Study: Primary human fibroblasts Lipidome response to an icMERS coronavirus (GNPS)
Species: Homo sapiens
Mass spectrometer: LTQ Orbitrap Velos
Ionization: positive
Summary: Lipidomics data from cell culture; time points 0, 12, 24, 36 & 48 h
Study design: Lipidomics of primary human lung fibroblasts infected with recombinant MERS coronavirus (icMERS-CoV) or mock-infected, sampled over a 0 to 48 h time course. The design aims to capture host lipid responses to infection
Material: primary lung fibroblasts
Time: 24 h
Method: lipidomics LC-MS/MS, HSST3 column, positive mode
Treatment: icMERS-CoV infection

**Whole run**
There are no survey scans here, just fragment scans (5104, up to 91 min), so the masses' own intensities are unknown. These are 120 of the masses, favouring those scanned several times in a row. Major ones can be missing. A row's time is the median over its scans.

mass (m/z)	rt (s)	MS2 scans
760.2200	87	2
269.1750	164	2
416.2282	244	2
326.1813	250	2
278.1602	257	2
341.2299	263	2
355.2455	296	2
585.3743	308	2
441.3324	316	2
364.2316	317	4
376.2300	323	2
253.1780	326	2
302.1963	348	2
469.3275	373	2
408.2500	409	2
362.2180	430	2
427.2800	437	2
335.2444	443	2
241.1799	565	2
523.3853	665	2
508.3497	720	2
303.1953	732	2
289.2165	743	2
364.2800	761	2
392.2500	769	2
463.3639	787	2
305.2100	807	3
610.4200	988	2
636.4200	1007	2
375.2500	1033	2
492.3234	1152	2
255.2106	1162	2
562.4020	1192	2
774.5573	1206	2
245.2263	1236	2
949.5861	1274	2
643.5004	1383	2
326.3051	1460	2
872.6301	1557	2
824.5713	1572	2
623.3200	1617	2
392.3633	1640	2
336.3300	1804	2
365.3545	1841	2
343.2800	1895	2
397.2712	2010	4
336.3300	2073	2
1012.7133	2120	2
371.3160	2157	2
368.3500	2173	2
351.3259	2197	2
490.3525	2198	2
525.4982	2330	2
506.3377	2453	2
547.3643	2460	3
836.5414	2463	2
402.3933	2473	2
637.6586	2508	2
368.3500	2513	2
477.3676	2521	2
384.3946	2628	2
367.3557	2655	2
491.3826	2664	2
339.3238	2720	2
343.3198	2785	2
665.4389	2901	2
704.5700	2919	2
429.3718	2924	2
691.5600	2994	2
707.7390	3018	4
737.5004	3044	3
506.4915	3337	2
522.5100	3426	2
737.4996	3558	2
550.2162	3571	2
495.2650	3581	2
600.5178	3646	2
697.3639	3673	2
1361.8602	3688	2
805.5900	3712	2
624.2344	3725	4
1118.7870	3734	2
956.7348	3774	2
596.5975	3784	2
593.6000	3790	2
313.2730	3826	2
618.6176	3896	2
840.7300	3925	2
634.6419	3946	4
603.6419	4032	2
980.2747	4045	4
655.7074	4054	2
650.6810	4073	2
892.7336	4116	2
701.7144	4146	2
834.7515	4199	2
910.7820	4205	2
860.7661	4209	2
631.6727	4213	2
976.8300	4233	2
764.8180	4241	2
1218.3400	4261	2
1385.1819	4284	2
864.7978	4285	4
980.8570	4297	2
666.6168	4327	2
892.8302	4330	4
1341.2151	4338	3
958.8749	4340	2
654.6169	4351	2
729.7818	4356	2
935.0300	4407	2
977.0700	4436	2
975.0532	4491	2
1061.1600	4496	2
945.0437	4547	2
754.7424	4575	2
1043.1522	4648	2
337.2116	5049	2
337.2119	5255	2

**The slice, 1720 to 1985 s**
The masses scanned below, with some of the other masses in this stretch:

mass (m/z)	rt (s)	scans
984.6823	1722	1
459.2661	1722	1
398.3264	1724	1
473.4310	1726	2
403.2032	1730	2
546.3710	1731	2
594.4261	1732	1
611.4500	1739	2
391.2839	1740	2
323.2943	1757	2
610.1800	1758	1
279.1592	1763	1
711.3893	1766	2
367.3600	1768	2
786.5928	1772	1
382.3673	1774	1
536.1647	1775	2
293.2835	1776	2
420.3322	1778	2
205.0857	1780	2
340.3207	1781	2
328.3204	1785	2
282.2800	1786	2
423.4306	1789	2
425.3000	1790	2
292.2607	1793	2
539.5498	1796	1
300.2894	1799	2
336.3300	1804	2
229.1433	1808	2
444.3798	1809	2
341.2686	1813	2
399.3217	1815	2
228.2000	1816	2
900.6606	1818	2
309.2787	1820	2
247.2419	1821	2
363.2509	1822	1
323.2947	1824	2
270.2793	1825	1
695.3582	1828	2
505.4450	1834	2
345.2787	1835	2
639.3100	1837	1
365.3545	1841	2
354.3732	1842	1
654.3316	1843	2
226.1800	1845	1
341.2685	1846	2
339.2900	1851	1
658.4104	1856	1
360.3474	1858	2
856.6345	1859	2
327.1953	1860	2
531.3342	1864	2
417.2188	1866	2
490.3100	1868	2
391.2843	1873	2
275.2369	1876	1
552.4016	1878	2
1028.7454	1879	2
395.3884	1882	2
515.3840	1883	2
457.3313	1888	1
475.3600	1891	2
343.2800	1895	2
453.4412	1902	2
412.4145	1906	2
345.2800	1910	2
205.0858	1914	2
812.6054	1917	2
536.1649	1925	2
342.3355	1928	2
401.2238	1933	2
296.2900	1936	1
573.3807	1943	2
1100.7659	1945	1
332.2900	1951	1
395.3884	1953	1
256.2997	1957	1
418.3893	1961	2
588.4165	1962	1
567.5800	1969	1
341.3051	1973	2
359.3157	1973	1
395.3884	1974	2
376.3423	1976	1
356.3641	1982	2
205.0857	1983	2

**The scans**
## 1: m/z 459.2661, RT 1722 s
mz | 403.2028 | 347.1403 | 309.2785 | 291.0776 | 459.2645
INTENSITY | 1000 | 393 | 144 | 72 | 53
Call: Best ion formula, uncertain: C27H40O4P+.
Peaks: 291.0776: C15H16O4P+; 347.1403: C19H24O4P+; 403.2028: C23H32O4P+ (loss of C4H8); 459.2645: C27H40O4P+ (precursor)

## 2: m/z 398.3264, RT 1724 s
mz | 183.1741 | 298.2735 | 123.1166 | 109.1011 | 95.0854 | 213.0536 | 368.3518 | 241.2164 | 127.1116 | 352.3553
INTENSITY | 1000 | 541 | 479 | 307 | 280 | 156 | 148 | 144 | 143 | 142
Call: Best ion formula, uncertain: C23H44NO4+.
Peaks: 95.0854: C7H11+; 109.1011: C8H13+; 123.1166: C9H15+; 127.1116: C8H15O+; 183.1741: C12H23O+; 241.2164: C15H29O2+; 298.2735: C18H36NO2+

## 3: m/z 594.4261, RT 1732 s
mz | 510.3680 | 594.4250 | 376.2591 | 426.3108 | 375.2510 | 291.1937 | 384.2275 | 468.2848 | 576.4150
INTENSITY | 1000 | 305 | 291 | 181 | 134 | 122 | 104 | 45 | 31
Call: Ranked ion formulas (unconfirmed): C36H56N3O4+ 0.27.

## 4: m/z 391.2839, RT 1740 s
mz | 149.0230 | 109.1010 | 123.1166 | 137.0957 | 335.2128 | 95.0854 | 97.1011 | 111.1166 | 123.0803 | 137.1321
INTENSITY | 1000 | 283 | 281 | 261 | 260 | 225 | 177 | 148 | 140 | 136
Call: Best ion formula, uncertain: C24H39O4+.
Peaks: 95.0854: C7H11+; 97.1011: C7H13+; 109.1010: C8H13+; 111.1166: C8H15+; 123.0803: C8H11O+; 123.1166: C9H15+; 137.0957: C9H13O+; 137.1321: C10H17+; 149.0230: C8H5O3+

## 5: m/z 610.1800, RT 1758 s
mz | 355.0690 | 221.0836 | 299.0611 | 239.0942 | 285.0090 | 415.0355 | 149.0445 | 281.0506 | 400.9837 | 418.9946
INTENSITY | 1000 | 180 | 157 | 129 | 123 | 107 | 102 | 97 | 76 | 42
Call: Likely siloxane background ion. A better scan would help confirm this.

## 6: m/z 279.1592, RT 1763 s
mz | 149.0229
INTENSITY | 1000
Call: [M+H]+ of C16H22O4; a weak lead is Dibutyl phthalate, CCCCOC(=O)c1ccccc1C(=O)OCCCC or something close to it. Likely class: Benzene and substituted derivatives.
Peaks: 149.0229: C8H5O3+

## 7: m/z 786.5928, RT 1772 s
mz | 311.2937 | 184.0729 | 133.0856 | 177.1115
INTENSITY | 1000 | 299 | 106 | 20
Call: Best ion formula, uncertain: C40H84NO13+.
Ranked candidates for C40H80O13 [M+NH4]+: CCCCCCCCCCCCCCCCCC(=O)OCCOCCOCCOCCOCCOCCOCCOCCOCCOCCOCCO 0.45; other 0.55
Peaks: 133.0856: C6H13O3+; 311.2937: C20H39O2+

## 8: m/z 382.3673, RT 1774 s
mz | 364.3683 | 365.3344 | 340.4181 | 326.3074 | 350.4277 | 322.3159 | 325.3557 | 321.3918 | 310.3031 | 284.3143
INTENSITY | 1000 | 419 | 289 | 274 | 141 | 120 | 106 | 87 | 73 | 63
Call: Best ion formula, uncertain: C24H48NO2+.

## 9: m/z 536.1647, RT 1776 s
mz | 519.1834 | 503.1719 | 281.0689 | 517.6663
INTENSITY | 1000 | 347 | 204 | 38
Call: Likely siloxane background ion. A better scan would help confirm this.

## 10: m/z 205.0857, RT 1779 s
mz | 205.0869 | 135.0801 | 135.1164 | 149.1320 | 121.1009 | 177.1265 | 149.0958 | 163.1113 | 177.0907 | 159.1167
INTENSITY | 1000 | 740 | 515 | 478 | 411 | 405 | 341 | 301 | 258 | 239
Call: Composition C12H13O3+; not identified further.

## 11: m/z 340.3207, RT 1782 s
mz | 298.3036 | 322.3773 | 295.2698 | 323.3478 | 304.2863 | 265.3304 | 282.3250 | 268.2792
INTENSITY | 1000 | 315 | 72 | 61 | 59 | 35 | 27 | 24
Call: Best ion formula, uncertain: C21H42NO2+. A better scan would help confirm this. Much of the strong signal is not assigned to this ion.

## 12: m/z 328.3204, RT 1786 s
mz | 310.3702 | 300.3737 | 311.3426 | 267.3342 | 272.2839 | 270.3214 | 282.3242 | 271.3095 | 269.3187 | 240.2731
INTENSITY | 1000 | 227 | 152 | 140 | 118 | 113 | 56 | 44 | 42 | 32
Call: Best ion formula, uncertain: C20H42NO2+. Much of the strong signal is not assigned to this ion.

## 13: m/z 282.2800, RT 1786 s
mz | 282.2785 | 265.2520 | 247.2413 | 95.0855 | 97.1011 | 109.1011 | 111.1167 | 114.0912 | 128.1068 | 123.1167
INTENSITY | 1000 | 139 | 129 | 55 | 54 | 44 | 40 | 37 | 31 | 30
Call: Tentatively the lipid FA 18:1 amide (C18H35NO, [M+H]+).
Peaks: 95.0855: C7H11+; 97.1011: C7H13+; 109.1011: C8H13+; 111.1167: C8H15+; 114.0912: C6H12NO+; 123.1167: C9H15+; 128.1068: C7H14NO+; 247.2413: C18H31+ (loss of H2O + NH3); 265.2520: C18H33O+ (loss of NH3); 282.2785: C18H36NO+ (precursor)

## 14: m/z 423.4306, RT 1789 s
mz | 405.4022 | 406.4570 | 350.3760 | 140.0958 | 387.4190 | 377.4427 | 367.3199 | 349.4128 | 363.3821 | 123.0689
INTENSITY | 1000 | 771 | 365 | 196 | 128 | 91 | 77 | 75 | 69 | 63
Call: Composition C27H55N2O+; not identified further. A better scan would help confirm this. Much of the strong signal is not assigned to this ion.

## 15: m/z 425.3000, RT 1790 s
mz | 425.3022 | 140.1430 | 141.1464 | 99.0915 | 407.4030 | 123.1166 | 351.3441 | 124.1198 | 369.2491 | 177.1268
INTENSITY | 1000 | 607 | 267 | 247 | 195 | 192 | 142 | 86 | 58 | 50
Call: Small ions: 140.1430 C9H18N+, 123.1166 C9H15+, 99.0915 C5H11N2+.

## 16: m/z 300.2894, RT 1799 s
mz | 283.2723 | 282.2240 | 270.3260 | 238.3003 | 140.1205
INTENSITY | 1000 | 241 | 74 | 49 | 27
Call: Best ion formula, uncertain: C18H38NO2+. Much of the strong signal is not assigned to this ion.

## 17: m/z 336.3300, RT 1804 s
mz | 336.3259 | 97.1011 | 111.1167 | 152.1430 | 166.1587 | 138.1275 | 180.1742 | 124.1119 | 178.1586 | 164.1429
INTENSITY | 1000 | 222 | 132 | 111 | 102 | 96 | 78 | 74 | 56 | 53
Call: Small ions: 124.1119 C8H14N+, 111.1167 C8H15+, 97.1011 C7H13+.

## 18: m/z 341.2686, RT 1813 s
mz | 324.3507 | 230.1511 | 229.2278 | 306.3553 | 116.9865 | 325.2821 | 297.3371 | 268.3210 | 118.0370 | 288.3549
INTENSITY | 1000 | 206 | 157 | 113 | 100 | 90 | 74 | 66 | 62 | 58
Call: Best ion formula, uncertain: C20H37O4+. Another ion of the same compound would help confirm this. Much of the strong signal is not assigned to this ion.

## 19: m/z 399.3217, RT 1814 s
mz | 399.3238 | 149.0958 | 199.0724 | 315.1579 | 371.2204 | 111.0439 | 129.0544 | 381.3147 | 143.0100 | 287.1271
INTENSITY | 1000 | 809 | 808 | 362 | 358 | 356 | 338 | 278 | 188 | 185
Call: Unassigned.

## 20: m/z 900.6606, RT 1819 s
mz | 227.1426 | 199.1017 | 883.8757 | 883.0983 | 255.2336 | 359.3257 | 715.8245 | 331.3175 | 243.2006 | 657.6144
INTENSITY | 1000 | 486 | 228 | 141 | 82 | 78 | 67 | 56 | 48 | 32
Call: Likely formula C46H90O15 ([M+NH4]+, ion C46H94NO15+). A better scan would help confirm this.
Ranked candidates for C46H90O15 [M+NH4]+: CCCCCCCCCCCC(=O)OCCOCCOCCOCCOCCOCCOCCOCCOCCOCCOCCOCCOC(=O)CCCCCCCCC 0.39; CCCCCCCCCCCCCC(=O)OCCOCCOCCOCCOCCOCCOCCOCCOCCOCCOCCOCCOC(=O)CCCCCCC (in silico) 0.06; other 0.55
Peaks: 227.1426: C16H19O+; 331.3175: C20H43O3+

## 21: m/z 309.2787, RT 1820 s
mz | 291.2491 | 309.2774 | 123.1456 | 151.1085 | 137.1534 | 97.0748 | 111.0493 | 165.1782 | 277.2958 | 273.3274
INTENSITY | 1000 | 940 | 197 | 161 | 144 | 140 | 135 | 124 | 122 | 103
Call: Composition C20H37O2+; not identified further. A better scan would help confirm this. Much of the strong signal is not assigned to this ion.

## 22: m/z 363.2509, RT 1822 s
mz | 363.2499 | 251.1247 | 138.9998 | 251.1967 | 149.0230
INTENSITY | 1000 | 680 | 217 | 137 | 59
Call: Likely Bis(2-ethylhexyl), CCCCC(CC)COC(=O)C=CC(=O)OCC(CC)CCCC or a close isomer (C20H36O4, [M+Na]+). Likely class: Fatty Acyls.
Ranked candidates for C20H36O4 [M+Na]+: Bis(2-ethylhexyl), CCCCC(CC)COC(=O)C=CC(=O)OCC(CC)CCCC 0.38; 2-Butenedioic acid (2Z)-, dioctyl ester, CCCCCCCCOC(=O)C=CC(=O)OCCCCCCCC 0.07; bis(6-methylheptyl) (Z)-but-2-enedioate, CC(C)CCCCCOC(=O)C=CC(=O)OCCCCCC(C)C 0.03; other 0.52
Peaks: 138.9998: C4H4NaO4+; 251.1247: C12H20NaO4+; 251.1967: C14H28NaO2+; 363.2499: C20H36NaO4+ (precursor)

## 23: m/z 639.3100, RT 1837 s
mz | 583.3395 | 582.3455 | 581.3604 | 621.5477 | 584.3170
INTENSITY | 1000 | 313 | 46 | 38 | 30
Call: Best ion formula, uncertain: C44H39N4O+. A better scan would help confirm this. Much of the strong signal is not assigned to this ion.

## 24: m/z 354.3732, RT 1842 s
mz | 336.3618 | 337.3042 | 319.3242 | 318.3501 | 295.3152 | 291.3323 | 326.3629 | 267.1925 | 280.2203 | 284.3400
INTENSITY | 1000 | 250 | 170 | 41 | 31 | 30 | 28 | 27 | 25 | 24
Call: Best ion formula, uncertain: C23H48NO+.
Peaks: 336.3618: C23H46N+ (loss of H2O)

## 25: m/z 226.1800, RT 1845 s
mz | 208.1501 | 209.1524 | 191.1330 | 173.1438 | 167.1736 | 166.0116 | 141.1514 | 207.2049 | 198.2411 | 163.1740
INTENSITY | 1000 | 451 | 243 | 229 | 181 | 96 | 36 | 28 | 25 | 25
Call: Best ion formula, uncertain: C13H24NO2+. Much of the strong signal is not assigned to this ion.

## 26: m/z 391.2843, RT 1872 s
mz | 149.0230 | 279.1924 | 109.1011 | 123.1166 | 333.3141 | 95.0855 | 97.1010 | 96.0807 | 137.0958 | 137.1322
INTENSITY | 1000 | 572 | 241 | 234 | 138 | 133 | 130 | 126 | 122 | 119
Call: Best ion formula, uncertain: C24H39O4+. Likely class: Benzene and substituted derivatives.
Peaks: 95.0855: C7H11+; 97.1010: C7H13+; 109.1011: C8H13+; 123.1166: C9H15+; 137.0958: C9H13O+; 137.1322: C10H17+; 149.0230: C8H5O3+

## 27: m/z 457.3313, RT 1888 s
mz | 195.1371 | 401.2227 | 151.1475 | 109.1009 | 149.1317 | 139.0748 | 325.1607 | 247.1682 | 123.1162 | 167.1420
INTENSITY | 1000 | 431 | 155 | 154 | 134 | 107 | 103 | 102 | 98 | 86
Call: Small ions: 151.1475 C11H19+, 123.1162 C9H15+, 109.1009 C8H13+.

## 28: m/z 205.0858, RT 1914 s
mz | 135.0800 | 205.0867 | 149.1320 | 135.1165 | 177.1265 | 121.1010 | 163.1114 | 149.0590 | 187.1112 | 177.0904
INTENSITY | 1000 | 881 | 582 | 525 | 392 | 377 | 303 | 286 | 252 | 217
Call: Composition C12H13O3+; not identified further.

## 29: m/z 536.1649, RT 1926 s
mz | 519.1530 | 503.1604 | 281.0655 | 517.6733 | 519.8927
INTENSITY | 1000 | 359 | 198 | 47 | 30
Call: Likely siloxane background ion. A better scan would help confirm this.

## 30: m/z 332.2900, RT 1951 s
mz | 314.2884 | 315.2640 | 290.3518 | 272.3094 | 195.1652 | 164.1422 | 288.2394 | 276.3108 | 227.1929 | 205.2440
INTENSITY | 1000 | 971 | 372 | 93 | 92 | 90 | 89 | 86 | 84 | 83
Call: Best ion formula, uncertain: C20H39NNaO+. Another ion of the same compound would help confirm this.

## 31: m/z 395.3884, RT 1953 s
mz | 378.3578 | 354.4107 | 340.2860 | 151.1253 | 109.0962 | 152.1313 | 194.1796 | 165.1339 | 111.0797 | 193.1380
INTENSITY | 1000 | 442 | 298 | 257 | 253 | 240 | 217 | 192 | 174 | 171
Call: Composition C26H51O2+; not identified further. A better scan would help confirm this. Much of the strong signal is not assigned to this ion.

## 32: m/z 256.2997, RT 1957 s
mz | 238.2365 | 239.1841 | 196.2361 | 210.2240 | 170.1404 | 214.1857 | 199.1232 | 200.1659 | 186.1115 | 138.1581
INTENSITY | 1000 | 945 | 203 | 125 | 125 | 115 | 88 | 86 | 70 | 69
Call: Best ion formula, uncertain: C17H38N+. Much of the strong signal is not assigned to this ion.

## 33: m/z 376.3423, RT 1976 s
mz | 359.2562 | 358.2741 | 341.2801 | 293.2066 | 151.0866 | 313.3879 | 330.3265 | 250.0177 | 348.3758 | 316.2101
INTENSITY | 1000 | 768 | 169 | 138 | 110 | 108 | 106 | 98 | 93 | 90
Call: Best ion formula, uncertain: C21H46NO4+. Another ion of the same compound would help confirm this.

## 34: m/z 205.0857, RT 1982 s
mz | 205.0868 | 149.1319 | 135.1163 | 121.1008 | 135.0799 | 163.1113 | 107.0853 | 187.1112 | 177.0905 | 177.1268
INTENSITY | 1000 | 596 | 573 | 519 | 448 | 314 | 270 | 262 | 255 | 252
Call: Composition C12H13O3+; not identified further.

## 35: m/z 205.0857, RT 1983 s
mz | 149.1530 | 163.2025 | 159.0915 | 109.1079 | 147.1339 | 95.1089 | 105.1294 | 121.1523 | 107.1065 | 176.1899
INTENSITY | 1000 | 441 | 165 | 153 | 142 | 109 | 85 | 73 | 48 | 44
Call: Composition C12H13O3+; not identified further. A better scan would help confirm this. Much of the strong signal is not assigned to this ion.

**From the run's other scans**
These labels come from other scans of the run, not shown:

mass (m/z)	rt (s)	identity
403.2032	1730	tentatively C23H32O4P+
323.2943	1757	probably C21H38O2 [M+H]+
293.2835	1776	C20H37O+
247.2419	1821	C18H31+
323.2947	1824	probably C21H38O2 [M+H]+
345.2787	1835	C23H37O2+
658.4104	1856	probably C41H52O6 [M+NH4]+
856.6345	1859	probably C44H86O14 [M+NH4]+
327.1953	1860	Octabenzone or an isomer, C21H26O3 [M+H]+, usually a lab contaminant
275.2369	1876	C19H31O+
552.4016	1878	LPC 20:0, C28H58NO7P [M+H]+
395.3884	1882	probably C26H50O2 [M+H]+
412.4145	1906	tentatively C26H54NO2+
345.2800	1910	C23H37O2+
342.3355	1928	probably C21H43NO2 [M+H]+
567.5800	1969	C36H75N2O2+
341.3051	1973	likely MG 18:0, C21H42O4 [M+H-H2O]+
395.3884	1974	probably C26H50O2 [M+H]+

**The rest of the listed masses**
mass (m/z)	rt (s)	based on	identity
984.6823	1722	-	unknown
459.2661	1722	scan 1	tentatively C27H40O4P+
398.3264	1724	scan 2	tentatively C23H44NO4+
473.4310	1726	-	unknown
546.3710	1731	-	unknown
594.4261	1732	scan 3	unknown
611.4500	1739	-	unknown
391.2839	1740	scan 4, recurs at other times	tentatively C24H39O4+ (perhaps background, or a peak's tail)
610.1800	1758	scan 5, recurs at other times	probably a siloxane background ion (perhaps background, or a peak's tail)
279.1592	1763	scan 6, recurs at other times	tentatively Dibutyl phthalate or an isomer, C16H22O4 [M+H]+, usually a lab contaminant (perhaps background, or a peak's tail)
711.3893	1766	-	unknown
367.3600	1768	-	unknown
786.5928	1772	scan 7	tentatively C40H84NO13+
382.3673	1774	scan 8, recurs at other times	tentatively C24H48NO2+ (perhaps background, or a peak's tail)
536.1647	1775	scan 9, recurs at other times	probably a siloxane background ion (perhaps background, or a peak's tail)
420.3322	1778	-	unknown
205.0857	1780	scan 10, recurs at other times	probably C12H13O3+ (perhaps background, or a peak's tail)
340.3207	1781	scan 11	tentatively C21H42NO2+ (the spectrum may be mixed)
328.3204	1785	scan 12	tentatively C20H42NO2+ (the spectrum may be mixed)
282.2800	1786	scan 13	tentatively FA 18:1 amide, C18H35NO [M+H]+, usually a lab contaminant
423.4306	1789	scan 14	probably C27H55N2O+ (the spectrum may be mixed)
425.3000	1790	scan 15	unknown
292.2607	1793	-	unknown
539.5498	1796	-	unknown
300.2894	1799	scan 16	tentatively C18H38NO2+ (the spectrum may be mixed)
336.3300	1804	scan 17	unknown
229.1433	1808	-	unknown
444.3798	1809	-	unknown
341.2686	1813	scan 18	tentatively C20H37O4+ (the spectrum may be mixed)
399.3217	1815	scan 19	unknown
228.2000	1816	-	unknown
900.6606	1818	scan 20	probably C46H90O15 [M+NH4]+
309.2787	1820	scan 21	probably C20H37O2+ (the spectrum may be mixed)
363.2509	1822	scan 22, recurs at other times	likely Bis(2-ethylhexyl) or an isomer, C20H36O4 [M+Na]+, usually a lab contaminant (perhaps background, or a peak's tail)
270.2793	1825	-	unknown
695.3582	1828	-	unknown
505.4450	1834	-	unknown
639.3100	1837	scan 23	tentatively C44H39N4O+ (the spectrum may be mixed)
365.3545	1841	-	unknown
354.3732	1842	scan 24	tentatively C23H48NO+
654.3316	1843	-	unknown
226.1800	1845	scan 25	tentatively C13H24NO2+ (the spectrum may be mixed)
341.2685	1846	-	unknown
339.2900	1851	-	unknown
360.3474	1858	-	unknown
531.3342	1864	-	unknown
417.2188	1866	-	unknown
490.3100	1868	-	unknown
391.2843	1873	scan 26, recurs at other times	tentatively C24H39O4+ (perhaps background, or a peak's tail)
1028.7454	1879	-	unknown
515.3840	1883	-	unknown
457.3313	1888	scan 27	unknown
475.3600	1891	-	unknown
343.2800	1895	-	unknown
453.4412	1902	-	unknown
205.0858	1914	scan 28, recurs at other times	probably C12H13O3+ (perhaps background, or a peak's tail)
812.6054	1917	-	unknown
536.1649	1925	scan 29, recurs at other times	probably a siloxane background ion (perhaps background, or a peak's tail)
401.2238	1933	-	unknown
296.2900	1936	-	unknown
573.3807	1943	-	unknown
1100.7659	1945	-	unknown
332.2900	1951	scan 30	tentatively C20H39NNaO+
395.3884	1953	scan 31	probably C26H51O2+ (the spectrum may be mixed)
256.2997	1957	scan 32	tentatively C17H38N+ (the spectrum may be mixed)
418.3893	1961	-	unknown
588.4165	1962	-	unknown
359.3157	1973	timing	probably [M+H]+ of the molecule that gives 341.3051 (likely MG 18:0)
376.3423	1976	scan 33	tentatively C21H46NO4+
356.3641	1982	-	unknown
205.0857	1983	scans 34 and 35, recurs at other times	probably C12H13O3+ (perhaps background, or a peak's tail)

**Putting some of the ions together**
- At 1973 s, 2 masses probably come from one molecule, likely MG 18:0 (C21H42O4): 341.3051 [M+H-H2O]+ and 359.3157 [M+H]+.